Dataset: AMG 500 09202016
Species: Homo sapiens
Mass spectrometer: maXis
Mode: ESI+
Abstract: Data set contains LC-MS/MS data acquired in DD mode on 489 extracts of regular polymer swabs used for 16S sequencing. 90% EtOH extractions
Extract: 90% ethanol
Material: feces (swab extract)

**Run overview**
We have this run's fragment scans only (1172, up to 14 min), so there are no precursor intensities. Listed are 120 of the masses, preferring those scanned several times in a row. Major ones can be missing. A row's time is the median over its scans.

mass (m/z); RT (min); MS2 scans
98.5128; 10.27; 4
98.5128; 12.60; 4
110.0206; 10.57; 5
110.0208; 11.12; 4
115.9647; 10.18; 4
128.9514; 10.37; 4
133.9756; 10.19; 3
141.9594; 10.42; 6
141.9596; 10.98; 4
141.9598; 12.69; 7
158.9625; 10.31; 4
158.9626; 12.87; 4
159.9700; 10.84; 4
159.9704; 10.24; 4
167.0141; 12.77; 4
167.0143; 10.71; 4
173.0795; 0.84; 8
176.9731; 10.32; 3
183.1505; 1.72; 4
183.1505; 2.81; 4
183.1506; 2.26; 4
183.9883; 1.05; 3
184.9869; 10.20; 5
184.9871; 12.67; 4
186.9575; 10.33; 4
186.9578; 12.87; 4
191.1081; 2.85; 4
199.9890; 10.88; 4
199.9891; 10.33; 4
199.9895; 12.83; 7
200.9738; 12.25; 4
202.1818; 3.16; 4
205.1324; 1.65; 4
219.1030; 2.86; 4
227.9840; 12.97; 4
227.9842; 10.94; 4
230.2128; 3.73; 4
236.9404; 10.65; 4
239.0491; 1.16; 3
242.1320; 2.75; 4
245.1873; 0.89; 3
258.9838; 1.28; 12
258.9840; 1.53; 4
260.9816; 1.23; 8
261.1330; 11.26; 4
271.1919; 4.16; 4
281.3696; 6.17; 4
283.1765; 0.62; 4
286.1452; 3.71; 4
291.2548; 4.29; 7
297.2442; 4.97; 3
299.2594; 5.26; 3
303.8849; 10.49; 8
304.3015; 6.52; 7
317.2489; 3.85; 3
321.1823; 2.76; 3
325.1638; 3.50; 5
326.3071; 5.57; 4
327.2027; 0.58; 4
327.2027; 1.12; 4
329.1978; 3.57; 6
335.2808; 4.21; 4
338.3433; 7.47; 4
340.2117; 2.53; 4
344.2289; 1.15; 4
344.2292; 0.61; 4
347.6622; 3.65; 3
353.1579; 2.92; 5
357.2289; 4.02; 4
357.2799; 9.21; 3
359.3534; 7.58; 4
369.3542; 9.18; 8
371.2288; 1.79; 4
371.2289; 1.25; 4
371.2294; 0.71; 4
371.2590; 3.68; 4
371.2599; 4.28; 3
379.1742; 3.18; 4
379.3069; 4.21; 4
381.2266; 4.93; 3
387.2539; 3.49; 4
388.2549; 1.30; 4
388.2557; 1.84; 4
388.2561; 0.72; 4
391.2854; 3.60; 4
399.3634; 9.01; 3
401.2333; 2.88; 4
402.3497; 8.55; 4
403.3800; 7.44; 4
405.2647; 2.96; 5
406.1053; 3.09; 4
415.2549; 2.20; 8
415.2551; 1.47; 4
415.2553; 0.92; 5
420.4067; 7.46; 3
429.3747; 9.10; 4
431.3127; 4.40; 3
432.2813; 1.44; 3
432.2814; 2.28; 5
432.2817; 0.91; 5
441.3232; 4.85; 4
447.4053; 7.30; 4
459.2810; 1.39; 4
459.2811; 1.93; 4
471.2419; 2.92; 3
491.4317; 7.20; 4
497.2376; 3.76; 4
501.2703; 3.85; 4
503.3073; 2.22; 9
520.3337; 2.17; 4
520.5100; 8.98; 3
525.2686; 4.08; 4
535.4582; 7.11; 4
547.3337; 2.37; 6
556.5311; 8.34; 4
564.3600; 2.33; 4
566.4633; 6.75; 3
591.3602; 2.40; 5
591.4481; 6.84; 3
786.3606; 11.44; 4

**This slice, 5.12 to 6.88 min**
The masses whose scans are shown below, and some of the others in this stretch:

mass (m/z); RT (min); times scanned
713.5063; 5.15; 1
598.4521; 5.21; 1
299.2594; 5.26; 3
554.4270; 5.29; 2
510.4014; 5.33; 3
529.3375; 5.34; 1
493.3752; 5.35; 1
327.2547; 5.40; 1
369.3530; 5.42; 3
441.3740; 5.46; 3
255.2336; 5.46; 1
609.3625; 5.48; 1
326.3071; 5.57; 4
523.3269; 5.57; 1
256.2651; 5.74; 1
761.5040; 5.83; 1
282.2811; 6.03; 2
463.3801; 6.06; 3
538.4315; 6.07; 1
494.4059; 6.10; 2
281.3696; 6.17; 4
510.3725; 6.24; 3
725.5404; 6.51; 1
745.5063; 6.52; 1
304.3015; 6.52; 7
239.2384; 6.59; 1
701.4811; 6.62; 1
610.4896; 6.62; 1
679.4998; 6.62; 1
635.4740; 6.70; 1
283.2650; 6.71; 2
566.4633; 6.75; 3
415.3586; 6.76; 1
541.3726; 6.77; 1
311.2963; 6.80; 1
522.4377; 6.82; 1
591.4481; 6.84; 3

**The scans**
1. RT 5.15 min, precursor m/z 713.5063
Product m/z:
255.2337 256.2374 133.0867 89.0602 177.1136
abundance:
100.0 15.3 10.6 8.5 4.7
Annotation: [M+H]+ of C36H72O13; a weak lead is CCCCCCCCCCCCCC(=O)OCCOCCOCCOCCOCCOCCOCCOCCOCCOCCOCCO or something close to it.
Annotated peaks: 255.2337 = C16H31O2+ | 177.1136 = C8H17O4+ | 133.0867 = C6H13O3+ | 89.0602 = C4H9O2+

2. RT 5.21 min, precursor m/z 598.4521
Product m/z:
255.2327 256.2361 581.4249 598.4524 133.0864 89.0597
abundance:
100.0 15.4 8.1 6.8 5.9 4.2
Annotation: Likely CCCCCCCCCCCCCC(=O)OCCOCCOCCOCCOCCOCCOCCOCCO or a close isomer (C30H60O10, [M+NH4]+).
Annotated peaks: 598.4524 = C30H64NO10+ precursor | 581.4249 = C30H61O10+ | 255.2327 = C16H31O2+ | 133.0864 = C6H13O3+ | 89.0597 = C4H9O2+

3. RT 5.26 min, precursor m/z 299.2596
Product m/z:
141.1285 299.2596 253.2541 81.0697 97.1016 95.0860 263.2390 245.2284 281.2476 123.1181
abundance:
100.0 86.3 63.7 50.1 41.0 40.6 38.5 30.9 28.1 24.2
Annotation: Ion formula C18H35O3+; adduct and structure open.
Annotated peaks: 299.2596 = C18H35O3+ precursor | 281.2476 = C18H33O2+ | 263.2390 = C18H31O+ | 253.2541 = C17H33O+ | 245.2284 = C18H29+ | 141.1285 = C9H17O+ | 123.1181 = C9H15+ | 97.1016 = C7H13+ | 95.0860 = C7H11+ | 81.0697 = C6H9+

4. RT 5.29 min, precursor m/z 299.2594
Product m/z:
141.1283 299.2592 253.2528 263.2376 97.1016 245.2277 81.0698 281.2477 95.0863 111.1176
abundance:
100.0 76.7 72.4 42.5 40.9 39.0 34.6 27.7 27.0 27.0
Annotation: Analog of FA 18:2; mass difference +18.0106, +H2O. Ion formula C18H35O3+. The link is tentative.
Annotated peaks: 299.2592 = C18H35O3+ precursor | 281.2477 = C18H33O2+ | 263.2376 = C18H31O+ | 245.2277 = C18H29+ | 141.1283 = C9H17O+ | 111.1176 = C8H15+ | 97.1016 = C7H13+ | 95.0863 = C7H11+ | 81.0698 = C6H9+

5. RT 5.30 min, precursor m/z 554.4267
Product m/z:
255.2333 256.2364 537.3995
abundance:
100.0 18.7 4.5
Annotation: Likely CCCCCCCCCCCCCC(=O)OCCOCCOCCOCCOCCOCCOCCO or a close isomer (C28H56O9, [M+NH4]+). Class: Fatty Acyls.
Annotated peaks: 537.3995 = C28H57O9+ | 255.2333 = C16H31O2+

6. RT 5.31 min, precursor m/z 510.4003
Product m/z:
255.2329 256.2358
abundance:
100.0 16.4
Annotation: [M+NH4]+ of C26H52O8; a weak lead is CCCCCCCCCCCCCC(=O)OCCOCCOCCOCCOCCOCCO or something close to it.
Annotated peaks: 255.2329 = C16H31O2+

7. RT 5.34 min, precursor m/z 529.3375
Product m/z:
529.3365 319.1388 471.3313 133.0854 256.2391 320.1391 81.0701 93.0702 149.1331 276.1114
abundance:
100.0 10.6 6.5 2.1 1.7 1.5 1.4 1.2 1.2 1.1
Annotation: Ion C26H50NaO9+, likely [M+Na]+ of C26H50O9; structure open. This scan alone may not settle the call.
Structure candidates for C26H50O9 [M+Na]+, most likely first: CCCCCCCCCCCCCC(=O)OCCOCCOCCOCCOCCOCC(=O)O (in silico) 0.17 | other 0.83
Annotated peaks: 529.3365 = C26H50NaO9+ precursor | 149.1331 = C11H17+ | 133.0854 = C6H13O3+ | 93.0702 = C7H9+ | 81.0701 = C6H9+

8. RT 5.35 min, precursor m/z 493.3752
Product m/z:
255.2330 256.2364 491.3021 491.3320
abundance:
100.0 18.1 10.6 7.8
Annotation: Elutes with scan 6, and the two masses fit one molecule, C26H52O8, as [M+NH4]+ there and [M+H]+ here. [M+H]+ of C26H52O8; a weak lead is CCCCCCCCCCCCCC(=O)OCCOCCOCCOCCOCCOCCO or something close to it.
Annotated peaks: 255.2330 = C16H31O2+

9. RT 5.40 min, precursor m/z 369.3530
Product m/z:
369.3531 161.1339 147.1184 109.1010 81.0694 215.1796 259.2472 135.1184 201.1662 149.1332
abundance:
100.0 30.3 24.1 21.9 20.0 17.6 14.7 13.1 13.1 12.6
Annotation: Ion formula C27H45+; adduct and structure open.
Annotated peaks: 369.3531 = C27H45+ precursor | 215.1796 = C16H23+ | 201.1662 = C15H21+ | 161.1339 = C12H17+ | 149.1332 = C11H17+ | 147.1184 = C11H15+ | 135.1184 = C10H15+ | 109.1010 = C8H13+ | 81.0694 = C6H9+

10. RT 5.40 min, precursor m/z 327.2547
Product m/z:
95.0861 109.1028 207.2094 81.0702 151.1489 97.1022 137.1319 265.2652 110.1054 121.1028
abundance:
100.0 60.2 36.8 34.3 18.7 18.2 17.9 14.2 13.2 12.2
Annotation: Ion C19H35O4+, likely [M+H]+ of C19H34O4; structure open.
Annotated peaks: 151.1489 = C11H19+ | 137.1319 = C10H17+ | 121.1028 = C9H13+ | 109.1028 = C8H13+ | 97.1022 = C7H13+ | 95.0861 = C7H11+ | 81.0702 = C6H9+

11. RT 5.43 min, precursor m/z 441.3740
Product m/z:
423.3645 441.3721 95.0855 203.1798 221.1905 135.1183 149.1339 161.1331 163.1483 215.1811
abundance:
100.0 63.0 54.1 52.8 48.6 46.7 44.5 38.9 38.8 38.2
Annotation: Ion formula C30H49O2+; adduct and structure open. Class: Prenol lipids.
Annotated peaks: 441.3721 = C30H49O2+ precursor | 423.3645 = C30H47O+ | 221.1905 = C15H25O+ | 215.1811 = C16H23+ | 203.1798 = C15H23+ | 163.1483 = C12H19+ | 161.1331 = C12H17+ | 149.1339 = C11H17+ | 135.1183 = C10H15+ | 95.0855 = C7H11+

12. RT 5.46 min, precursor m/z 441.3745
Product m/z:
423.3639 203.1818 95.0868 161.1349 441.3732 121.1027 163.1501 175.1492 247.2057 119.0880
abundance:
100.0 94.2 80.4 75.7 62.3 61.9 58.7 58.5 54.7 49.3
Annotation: Ion formula C30H49O2+; adduct and structure open.
Annotated peaks: 441.3732 = C30H49O2+ precursor | 423.3639 = C30H47O+ | 247.2057 = C17H27O+ | 203.1818 = C15H23+ | 175.1492 = C13H19+ | 163.1501 = C12H19+ | 121.1027 = C9H13+ | 95.0868 = C7H11+

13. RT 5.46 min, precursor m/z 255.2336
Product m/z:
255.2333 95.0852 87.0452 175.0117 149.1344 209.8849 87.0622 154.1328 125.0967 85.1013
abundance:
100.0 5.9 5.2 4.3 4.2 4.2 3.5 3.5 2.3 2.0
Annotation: Ion C16H31O2+, likely [M+H]+ of C16H30O2; structure open.

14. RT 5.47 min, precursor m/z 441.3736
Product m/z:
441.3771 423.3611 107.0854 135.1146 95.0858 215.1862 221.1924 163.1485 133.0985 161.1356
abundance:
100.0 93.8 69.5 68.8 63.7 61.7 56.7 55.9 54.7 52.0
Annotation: Ion formula C30H49O2+; adduct and structure open.

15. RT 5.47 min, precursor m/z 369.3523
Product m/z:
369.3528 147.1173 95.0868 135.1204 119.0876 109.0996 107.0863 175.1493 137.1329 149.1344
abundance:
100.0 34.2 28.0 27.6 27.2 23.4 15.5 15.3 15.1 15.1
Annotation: Ion formula C27H45+; adduct and structure open.

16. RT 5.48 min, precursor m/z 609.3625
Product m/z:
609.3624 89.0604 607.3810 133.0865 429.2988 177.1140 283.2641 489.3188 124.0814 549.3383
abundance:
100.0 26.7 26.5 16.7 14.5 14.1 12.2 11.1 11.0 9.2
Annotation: Neutral losses: C6H12O6 to 429.2988. By mass alone: 89.0604 C4H9O2+. Often a marker: 89.0604 (polyethylene glycol unit); isomers are possible. No confident formula. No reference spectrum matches.

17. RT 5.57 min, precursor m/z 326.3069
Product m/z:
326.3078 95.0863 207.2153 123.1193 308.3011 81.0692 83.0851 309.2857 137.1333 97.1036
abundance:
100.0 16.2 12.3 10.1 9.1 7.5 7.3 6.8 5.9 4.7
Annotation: Ion formula C20H40NO2+; adduct and structure open.

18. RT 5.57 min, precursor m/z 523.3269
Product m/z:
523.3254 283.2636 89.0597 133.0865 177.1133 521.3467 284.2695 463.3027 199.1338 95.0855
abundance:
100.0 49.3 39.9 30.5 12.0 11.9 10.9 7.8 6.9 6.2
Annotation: Ion formula probably C27H48NaO8+. This scan alone may not settle the call.
Structure candidates for C27H48O8 [M+Na]+, most likely first: 2,3-diacetyloxypropyl 12-acetyloxyoctadecanoate, CCCCCCC(CCCCCCCCCCC(=O)OCC(COC(C)=O)OC(C)=O)OC(C)=O 0.24 | other 0.76
Annotated peaks: 523.3254 = C27H48NaO8+ precursor | 463.3027 = C25H44NaO6+ | 283.2636 = C18H35O2+ | 199.1338 = C11H19O3+ | 95.0855 = C7H11+

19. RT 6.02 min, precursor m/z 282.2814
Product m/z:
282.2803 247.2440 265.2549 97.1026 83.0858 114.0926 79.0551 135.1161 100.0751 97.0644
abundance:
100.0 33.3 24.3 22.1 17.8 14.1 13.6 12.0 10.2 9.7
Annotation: Ion formula probably C18H36NO+. Possibly formed in the source.
Annotated peaks: 282.2803 = C18H36NO+ precursor | 265.2549 = C18H33O+ | 247.2440 = C18H31+ | 114.0926 = C6H12NO+ | 100.0751 = C5H10NO+ | 97.1026 = C7H13+ | 97.0644 = C6H9O+ | 83.0858 = C6H11+ | 79.0551 = C6H7+

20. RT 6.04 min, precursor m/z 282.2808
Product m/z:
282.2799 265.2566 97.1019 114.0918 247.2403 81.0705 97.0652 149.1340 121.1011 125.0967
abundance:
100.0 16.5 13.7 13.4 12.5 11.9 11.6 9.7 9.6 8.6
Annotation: Ion formula C18H36NO+; adduct and structure open. Possibly formed in the source.
Annotated peaks: 282.2799 = C18H36NO+ precursor | 149.1340 = C11H17+ | 125.0967 = C8H13O+ | 121.1011 = C9H13+ | 114.0918 = C6H12NO+ | 97.1019 = C7H13+ | 97.0652 = C6H9O+ | 81.0705 = C6H9+

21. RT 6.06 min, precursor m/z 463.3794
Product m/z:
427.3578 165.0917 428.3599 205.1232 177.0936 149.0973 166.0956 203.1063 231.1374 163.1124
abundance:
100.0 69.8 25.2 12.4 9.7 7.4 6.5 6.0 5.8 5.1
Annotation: [M+H]+ of C29H50O4; a weak lead is Cc1c(C)c2c(c(C)c1O)CCC(C)(CCCC(C)CCCC(C)(O)CCCC(C)(C)O)O2 or something close to it.
Structure candidates for C29H50O4 [M+H]+, most likely first: Cc1c(C)c2c(c(C)c1O)CCC(C)(CCCC(C)CCCC(C)(O)CCCC(C)(C)O)O2 0.37 | CC1=C(C)C(=O)C(CCC(C)(O)CCCC(C)CCCC(C)CCCC(C)(C)O)=C(C)C1=O 0.10 | Cc1c(C)c2c(c(C)c1O)CCC(C)(CCCC(C)CC(O)CC(C)CCCC(C)(C)O)O2 0.09 | Cc1c(C)c2c(c(C)c1O)CC(O)C(C)(CCCC(C)CCCC(C)CCCC(C)CO)O2 (in silico) 0.04 | other 0.40
Annotated peaks: 427.3578 = C29H47O2+ | 231.1374 = C15H19O2+ | 205.1232 = C13H17O2+ | 203.1063 = C13H15O2+ | 165.0917 = C10H13O2+ | 163.1124 = C11H15O+ | 149.0973 = C10H13O+

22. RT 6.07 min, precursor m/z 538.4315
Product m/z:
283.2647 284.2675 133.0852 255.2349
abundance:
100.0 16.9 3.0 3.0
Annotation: Likely CCCCCCCCCCCCCCCC(=O)OCCOCCOCCOCCOCCOCCO or a close isomer (C28H56O8, [M+NH4]+).
Annotated peaks: 283.2647 = C18H35O2+

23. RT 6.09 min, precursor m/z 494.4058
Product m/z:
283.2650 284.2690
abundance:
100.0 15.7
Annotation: Ion formula C26H56NO7+; adduct and structure open. Some main peaks are unassigned, so the spectrum may be mixed.

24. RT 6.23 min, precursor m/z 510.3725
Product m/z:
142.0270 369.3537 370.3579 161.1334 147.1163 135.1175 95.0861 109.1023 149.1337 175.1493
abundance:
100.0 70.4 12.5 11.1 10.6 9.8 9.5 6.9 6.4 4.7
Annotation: [M+H]+ of C29H52NO4P; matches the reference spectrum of CC(C)CCCC(C)C1CCC2C3CC=C4CC(OP(=O)(O)OCCN)CCC4(C)C3CCC12C.
Annotated peaks: 369.3537 = C27H45+ from *C1CCC2(C)C(=CCC3C2CCC2(C)C(C(C)CCCC(C)C)CCC32)C1 | 175.1493 = C13H19+ | 161.1334 = C12H17+ | 149.1337 = C11H17+ | 147.1163 = C11H15+ | 142.0270 = C2H9NO4P+ | 135.1175 = C10H15+ | 109.1023 = C8H13+ | 95.0861 = C7H11+

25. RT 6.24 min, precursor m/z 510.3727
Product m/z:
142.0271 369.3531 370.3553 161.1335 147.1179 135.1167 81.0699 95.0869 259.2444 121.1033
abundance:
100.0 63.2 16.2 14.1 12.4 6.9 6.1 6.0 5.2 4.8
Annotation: [M+H]+ of C29H52NO4P; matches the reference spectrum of CC(C)CCCC(C)C1CCC2C3CC=C4CC(OP(=O)(O)OCCN)CCC4(C)C3CCC12C.
Annotated peaks: 369.3531 = C27H45+ from *C1CCC2(C)C(=CCC3C2CCC2(C)C(C(C)CCCC(C)C)CCC32)C1 | 259.2444 = C19H31+ | 161.1335 = C12H17+ | 147.1179 = C11H15+ | 142.0271 = C2H9NO4P+ | 135.1167 = C10H15+ | 95.0869 = C7H11+ | 81.0699 = C6H9+

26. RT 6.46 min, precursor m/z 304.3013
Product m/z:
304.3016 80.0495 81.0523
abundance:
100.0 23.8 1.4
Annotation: Ion formula C21H38N+; adduct and structure open.
Annotated peaks: 304.3016 = C21H38N+ precursor | 80.0495 = C5H6N+

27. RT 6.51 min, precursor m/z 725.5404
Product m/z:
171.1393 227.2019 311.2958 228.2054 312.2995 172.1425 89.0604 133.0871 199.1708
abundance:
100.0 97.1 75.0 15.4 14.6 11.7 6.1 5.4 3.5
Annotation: [M+H]+ of C38H76O12; a weak lead is CCCCCCCCCCCCCCCCCC(=O)OCCOCCOCCOCCOCCOCCOCCOCCOCCOCCO or something close to it.
Annotated peaks: 311.2958 = C20H39O2+ | 227.2019 = C14H27O2+ | 171.1393 = C10H19O2+ | 133.0871 = C6H13O3+ | 89.0604 = C4H9O2+

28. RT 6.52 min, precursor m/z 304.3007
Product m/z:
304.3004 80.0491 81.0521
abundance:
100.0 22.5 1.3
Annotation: Likely Cetylpyridinium, CCCCCCCCCCCCCCCC[n+]1ccccc1 or a close isomer (C21H38N, [M]+). Class: Pyridines and derivatives.
Structure candidates for C21H38N [M]+, most likely first: Cetylpyridinium, CCCCCCCCCCCCCCCC[n+]1ccccc1 0.45 | other 0.55
Annotated peaks: 304.3004 = C21H38N+ precursor | 80.0491 = C5H6N+

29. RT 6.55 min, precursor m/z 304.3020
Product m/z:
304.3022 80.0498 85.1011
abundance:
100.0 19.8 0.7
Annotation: Ion formula probably C21H38N+.
Annotated peaks: 304.3022 = C21H38N+ precursor | 80.0498 = C5H6N+

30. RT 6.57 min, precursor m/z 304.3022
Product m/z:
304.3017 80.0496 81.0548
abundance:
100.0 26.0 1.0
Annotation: [M]+ of C21H38N: Cetylpyridinium, CCCCCCCCCCCCCCCC[n+]1ccccc1, or an isomer much like it.
Annotated peaks: 304.3017 = C21H38N+ precursor | 80.0496 = C5H6N+

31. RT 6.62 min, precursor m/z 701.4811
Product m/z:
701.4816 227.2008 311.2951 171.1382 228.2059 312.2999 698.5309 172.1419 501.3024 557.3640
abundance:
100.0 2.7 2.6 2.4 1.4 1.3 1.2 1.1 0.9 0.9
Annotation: Ion C36H70NaO11+, likely [M+Na]+ of C36H70O11; structure open.
Structure candidates for C36H70O11 [M+Na]+, most likely first: CCCCCCCCCCCC(=O)OCCOCCOCCOCCOCCOCCOCCOCCOC(=O)CCCCCCC 0.45 | CCCCCCCCCCCC(=O)OCCOCCOCCOCCOCCOCCOCCOCCOC(=O)C(CC)CCCC 0.18 | other 0.37
Annotated peaks: 701.4816 = C36H70NaO11+ precursor | 501.3024 = C24H46NaO9+ | 311.2951 = C20H39O2+ | 227.2008 = C14H27O2+ | 171.1382 = C10H19O2+

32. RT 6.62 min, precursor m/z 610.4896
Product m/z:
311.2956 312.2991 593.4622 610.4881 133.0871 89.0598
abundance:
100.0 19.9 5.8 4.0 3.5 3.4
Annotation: [M+NH4]+ of C32H64O9; a weak lead is CCCCCCCCCCCCCCCCCC(=O)OCCOCCOCCOCCOCCOCCOCCO or something close to it. Class: Fatty Acyls.
Annotated peaks: 610.4881 = C32H68NO9+ precursor | 593.4622 = C32H65O9+ | 311.2956 = C20H39O2+

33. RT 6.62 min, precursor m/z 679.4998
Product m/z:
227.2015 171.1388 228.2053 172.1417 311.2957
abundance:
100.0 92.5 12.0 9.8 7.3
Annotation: Elutes with scan 31, and the two masses fit one molecule, C36H70O11, as [M+Na]+ there and [M+H]+ here. Likely CCCCCCCCCCCC(=O)OCCOCCOCCOCCOCCOCCOCCOCCOC(=O)CCCCCCC or a close isomer (C36H70O11, [M+H]+).
Annotated peaks: 311.2957 = C20H39O2+ | 227.2015 = C14H27O2+ | 171.1388 = C10H19O2+

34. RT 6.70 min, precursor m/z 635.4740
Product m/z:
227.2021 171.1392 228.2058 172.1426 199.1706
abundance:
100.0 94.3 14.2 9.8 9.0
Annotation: [M+H]+ of C34H66O10; a weak lead is CCCCCCCCCCCC(=O)OCCOCCOCCOCCOCCOCCOCCOC(=O)CCCCCCC or something close to it.
Annotated peaks: 227.2021 = C14H27O2+ | 199.1706 = C12H23O2+ | 171.1392 = C10H19O2+

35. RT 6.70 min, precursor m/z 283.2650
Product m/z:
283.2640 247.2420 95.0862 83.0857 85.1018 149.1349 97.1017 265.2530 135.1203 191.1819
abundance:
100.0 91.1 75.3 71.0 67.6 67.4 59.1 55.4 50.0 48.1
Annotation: Ion formula C18H35O2+; adduct and structure open. Possibly formed in the source.
Annotated peaks: 283.2640 = C18H35O2+ precursor | 265.2530 = C18H33O+ | 247.2420 = C18H31+ | 97.1017 = C7H13+ | 95.0862 = C7H11+ | 85.1018 = C6H13+ | 83.0857 = C6H11+

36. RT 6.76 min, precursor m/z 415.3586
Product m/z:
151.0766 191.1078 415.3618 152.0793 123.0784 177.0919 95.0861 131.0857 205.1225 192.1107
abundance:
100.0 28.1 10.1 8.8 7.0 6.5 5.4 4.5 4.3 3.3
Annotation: Ion formula probably C28H47O2+. Class: Prenol lipids.
Structure candidates for C28H46O2 [M+H]+, most likely first: CC(C)=CCCC(C)CCCC(C)CCCC1(C)CCc2cc(O)c(C)c(C)c2O1 0.14 | CC(C)=CCCC(C)CCCC(C)CCCC1(C)CCc2c(C)c(O)cc(C)c2O1 0.13 | other 0.73
Annotated peaks: 415.3618 = C28H47O2+ precursor | 205.1225 = C13H17O2+ | 191.1078 = C12H15O2+ | 177.0919 = C11H13O2+ | 151.0766 = C9H11O2+ | 131.0857 = C10H11+ | 95.0861 = C7H11+

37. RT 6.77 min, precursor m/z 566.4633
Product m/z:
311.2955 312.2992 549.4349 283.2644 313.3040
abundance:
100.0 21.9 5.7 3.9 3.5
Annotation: Likely CCCCCCCCCCCCCCCCCC(=O)OCCOCCOCCOCCOCCOCCO or a close isomer (C30H60O8, [M+NH4]+).
Annotated peaks: 549.4349 = C30H61O8+ | 311.2955 = C20H39O2+

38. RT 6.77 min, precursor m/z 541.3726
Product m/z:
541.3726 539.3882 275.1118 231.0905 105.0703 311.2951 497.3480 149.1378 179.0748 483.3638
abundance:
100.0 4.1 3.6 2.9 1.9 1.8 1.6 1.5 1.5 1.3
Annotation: Ion formula C28H54NaO8+; adduct and structure open. This scan alone may not settle the call.

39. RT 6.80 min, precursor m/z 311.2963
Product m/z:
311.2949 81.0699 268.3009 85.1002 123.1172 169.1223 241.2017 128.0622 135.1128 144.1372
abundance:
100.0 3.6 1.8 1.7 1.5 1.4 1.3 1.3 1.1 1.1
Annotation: Ion C20H39O2+, likely [M+H]+ of C20H38O2; structure open.

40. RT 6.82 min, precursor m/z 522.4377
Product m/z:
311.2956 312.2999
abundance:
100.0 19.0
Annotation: Ion formula C28H60NO7+; adduct and structure open. Some main peaks are unassigned, so the spectrum may be mixed.

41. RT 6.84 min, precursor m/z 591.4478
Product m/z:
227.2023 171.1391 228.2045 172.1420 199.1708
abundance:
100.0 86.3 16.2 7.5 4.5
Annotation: Likely CCCCCCCCCCCC(=O)OCCOCCOCCOCCOCCOCCOC(=O)CCCCCCC or a close isomer (C32H62O9, [M+H]+).
Annotated peaks: 227.2023 = C14H27O2+ | 199.1708 = C12H23O2+ | 171.1391 = C10H19O2+

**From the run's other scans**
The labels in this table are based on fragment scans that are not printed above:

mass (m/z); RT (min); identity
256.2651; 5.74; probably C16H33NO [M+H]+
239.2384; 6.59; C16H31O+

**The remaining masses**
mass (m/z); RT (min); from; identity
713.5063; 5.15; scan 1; tentatively CCCCCCCCCCCCCC(=O)OCCOCCOCCOCCOCCOCCOCCOCCOCCOCCOCCO or an isomer, C36H72O13 [M+H]+, usually a lab contaminant
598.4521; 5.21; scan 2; likely CCCCCCCCCCCCCC(=O)OCCOCCOCCOCCOCCOCCOCCOCCO or an isomer, C30H60O10 [M+NH4]+, usually a lab contaminant
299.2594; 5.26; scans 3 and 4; C18H35O3+
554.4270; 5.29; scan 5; likely CCCCCCCCCCCCCC(=O)OCCOCCOCCOCCOCCOCCOCCO or an isomer, C28H56O9 [M+NH4]+, usually a lab contaminant
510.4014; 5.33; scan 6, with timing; probably [M+NH4]+ of the molecule that gives 493.3752 (tentatively CCCCCCCCCCCCCC(=O)OCCOCCOCCOCCOCCOCCO or an isomer), usually a lab contaminant
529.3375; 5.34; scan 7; probably C26H50O9 [M+Na]+
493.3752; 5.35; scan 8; tentatively CCCCCCCCCCCCCC(=O)OCCOCCOCCOCCOCCOCCO or an isomer, C26H52O8 [M+H]+, usually a lab contaminant
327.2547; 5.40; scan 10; probably C19H34O4 [M+H]+
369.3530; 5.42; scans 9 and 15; C27H45+
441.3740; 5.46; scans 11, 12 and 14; C30H49O2+
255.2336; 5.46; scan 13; probably C16H30O2 [M+H]+
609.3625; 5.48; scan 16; unassigned
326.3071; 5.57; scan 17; probably C20H40NO2+
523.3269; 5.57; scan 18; tentatively C27H48NaO8+
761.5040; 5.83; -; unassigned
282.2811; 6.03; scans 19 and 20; tentatively C18H36NO+
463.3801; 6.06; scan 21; tentatively Cc1c(C)c2c(c(C)c1O)CCC(C)(CCCC(C)CCCC(C)(O)CCCC(C)(C)O)O2 or an isomer, C29H50O4 [M+H]+
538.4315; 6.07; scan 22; likely CCCCCCCCCCCCCCCC(=O)OCCOCCOCCOCCOCCOCCO or an isomer, C28H56O8 [M+NH4]+, usually a lab contaminant
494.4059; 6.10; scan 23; probably C26H56NO7+ (the spectrum may be mixed)
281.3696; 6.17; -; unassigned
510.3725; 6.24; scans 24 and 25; putatively CC(C)CCCC(C)C1CCC2C3CC=C4CC(OP(=O)(O)OCCN)CCC4(C)C3CCC12C, C29H52NO4P [M+H]+
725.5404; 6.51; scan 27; tentatively CCCCCCCCCCCCCCCCCC(=O)OCCOCCOCCOCCOCCOCCOCCOCCOCCOCCO or an isomer, C38H76O12 [M+H]+, usually a lab contaminant
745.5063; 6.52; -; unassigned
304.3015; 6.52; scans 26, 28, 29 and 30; likely Cetylpyridinium or an isomer, C21H38N [M]+, usually a lab contaminant
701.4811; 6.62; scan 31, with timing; probably [M+Na]+ of the molecule that gives 679.4998 (C36H70O11), usually a lab contaminant
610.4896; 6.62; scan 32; tentatively CCCCCCCCCCCCCCCCCC(=O)OCCOCCOCCOCCOCCOCCOCCO or an isomer, C32H64O9 [M+NH4]+, usually a lab contaminant
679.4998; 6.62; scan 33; likely CCCCCCCCCCCC(=O)OCCOCCOCCOCCOCCOCCOCCOCCOC(=O)CCCCCCC or an isomer, C36H70O11 [M+H]+, usually a lab contaminant
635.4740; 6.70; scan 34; tentatively CCCCCCCCCCCC(=O)OCCOCCOCCOCCOCCOCCOCCOC(=O)CCCCCCC or an isomer, C34H66O10 [M+H]+, usually a lab contaminant
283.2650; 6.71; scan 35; C18H35O2+
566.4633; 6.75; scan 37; likely CCCCCCCCCCCCCCCCCC(=O)OCCOCCOCCOCCOCCOCCO or an isomer, C30H60O8 [M+NH4]+, usually a lab contaminant
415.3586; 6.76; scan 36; tentatively C28H47O2+
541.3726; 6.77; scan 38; probably C28H54NaO8+
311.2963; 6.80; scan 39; probably C20H38O2 [M+H]+
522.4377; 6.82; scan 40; probably C28H60NO7+ (the spectrum may be mixed)
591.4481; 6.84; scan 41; likely CCCCCCCCCCCC(=O)OCCOCCOCCOCCOCCOCCOC(=O)CCCCCCC or an isomer, C32H62O9 [M+H]+, usually a lab contaminant

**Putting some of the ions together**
- At 5.35 min, 2 masses probably come from one molecule, tentatively CCCCCCCCCCCCCC(=O)OCCOCCOCCOCCOCCOCCO or an isomer (C26H52O8), usually a lab contaminant: 493.3752 [M+H]+ and 510.4014 [M+NH4]+.
- At 6.62 min, 2 masses probably come from one molecule, likely CCCCCCCCCCCC(=O)OCCOCCOCCOCCOCCOCCOCCOCCOC(=O)CCCCCCC or an isomer (C36H70O11), usually a lab contaminant: 679.4998 [M+H]+ and 701.4811 [M+Na]+.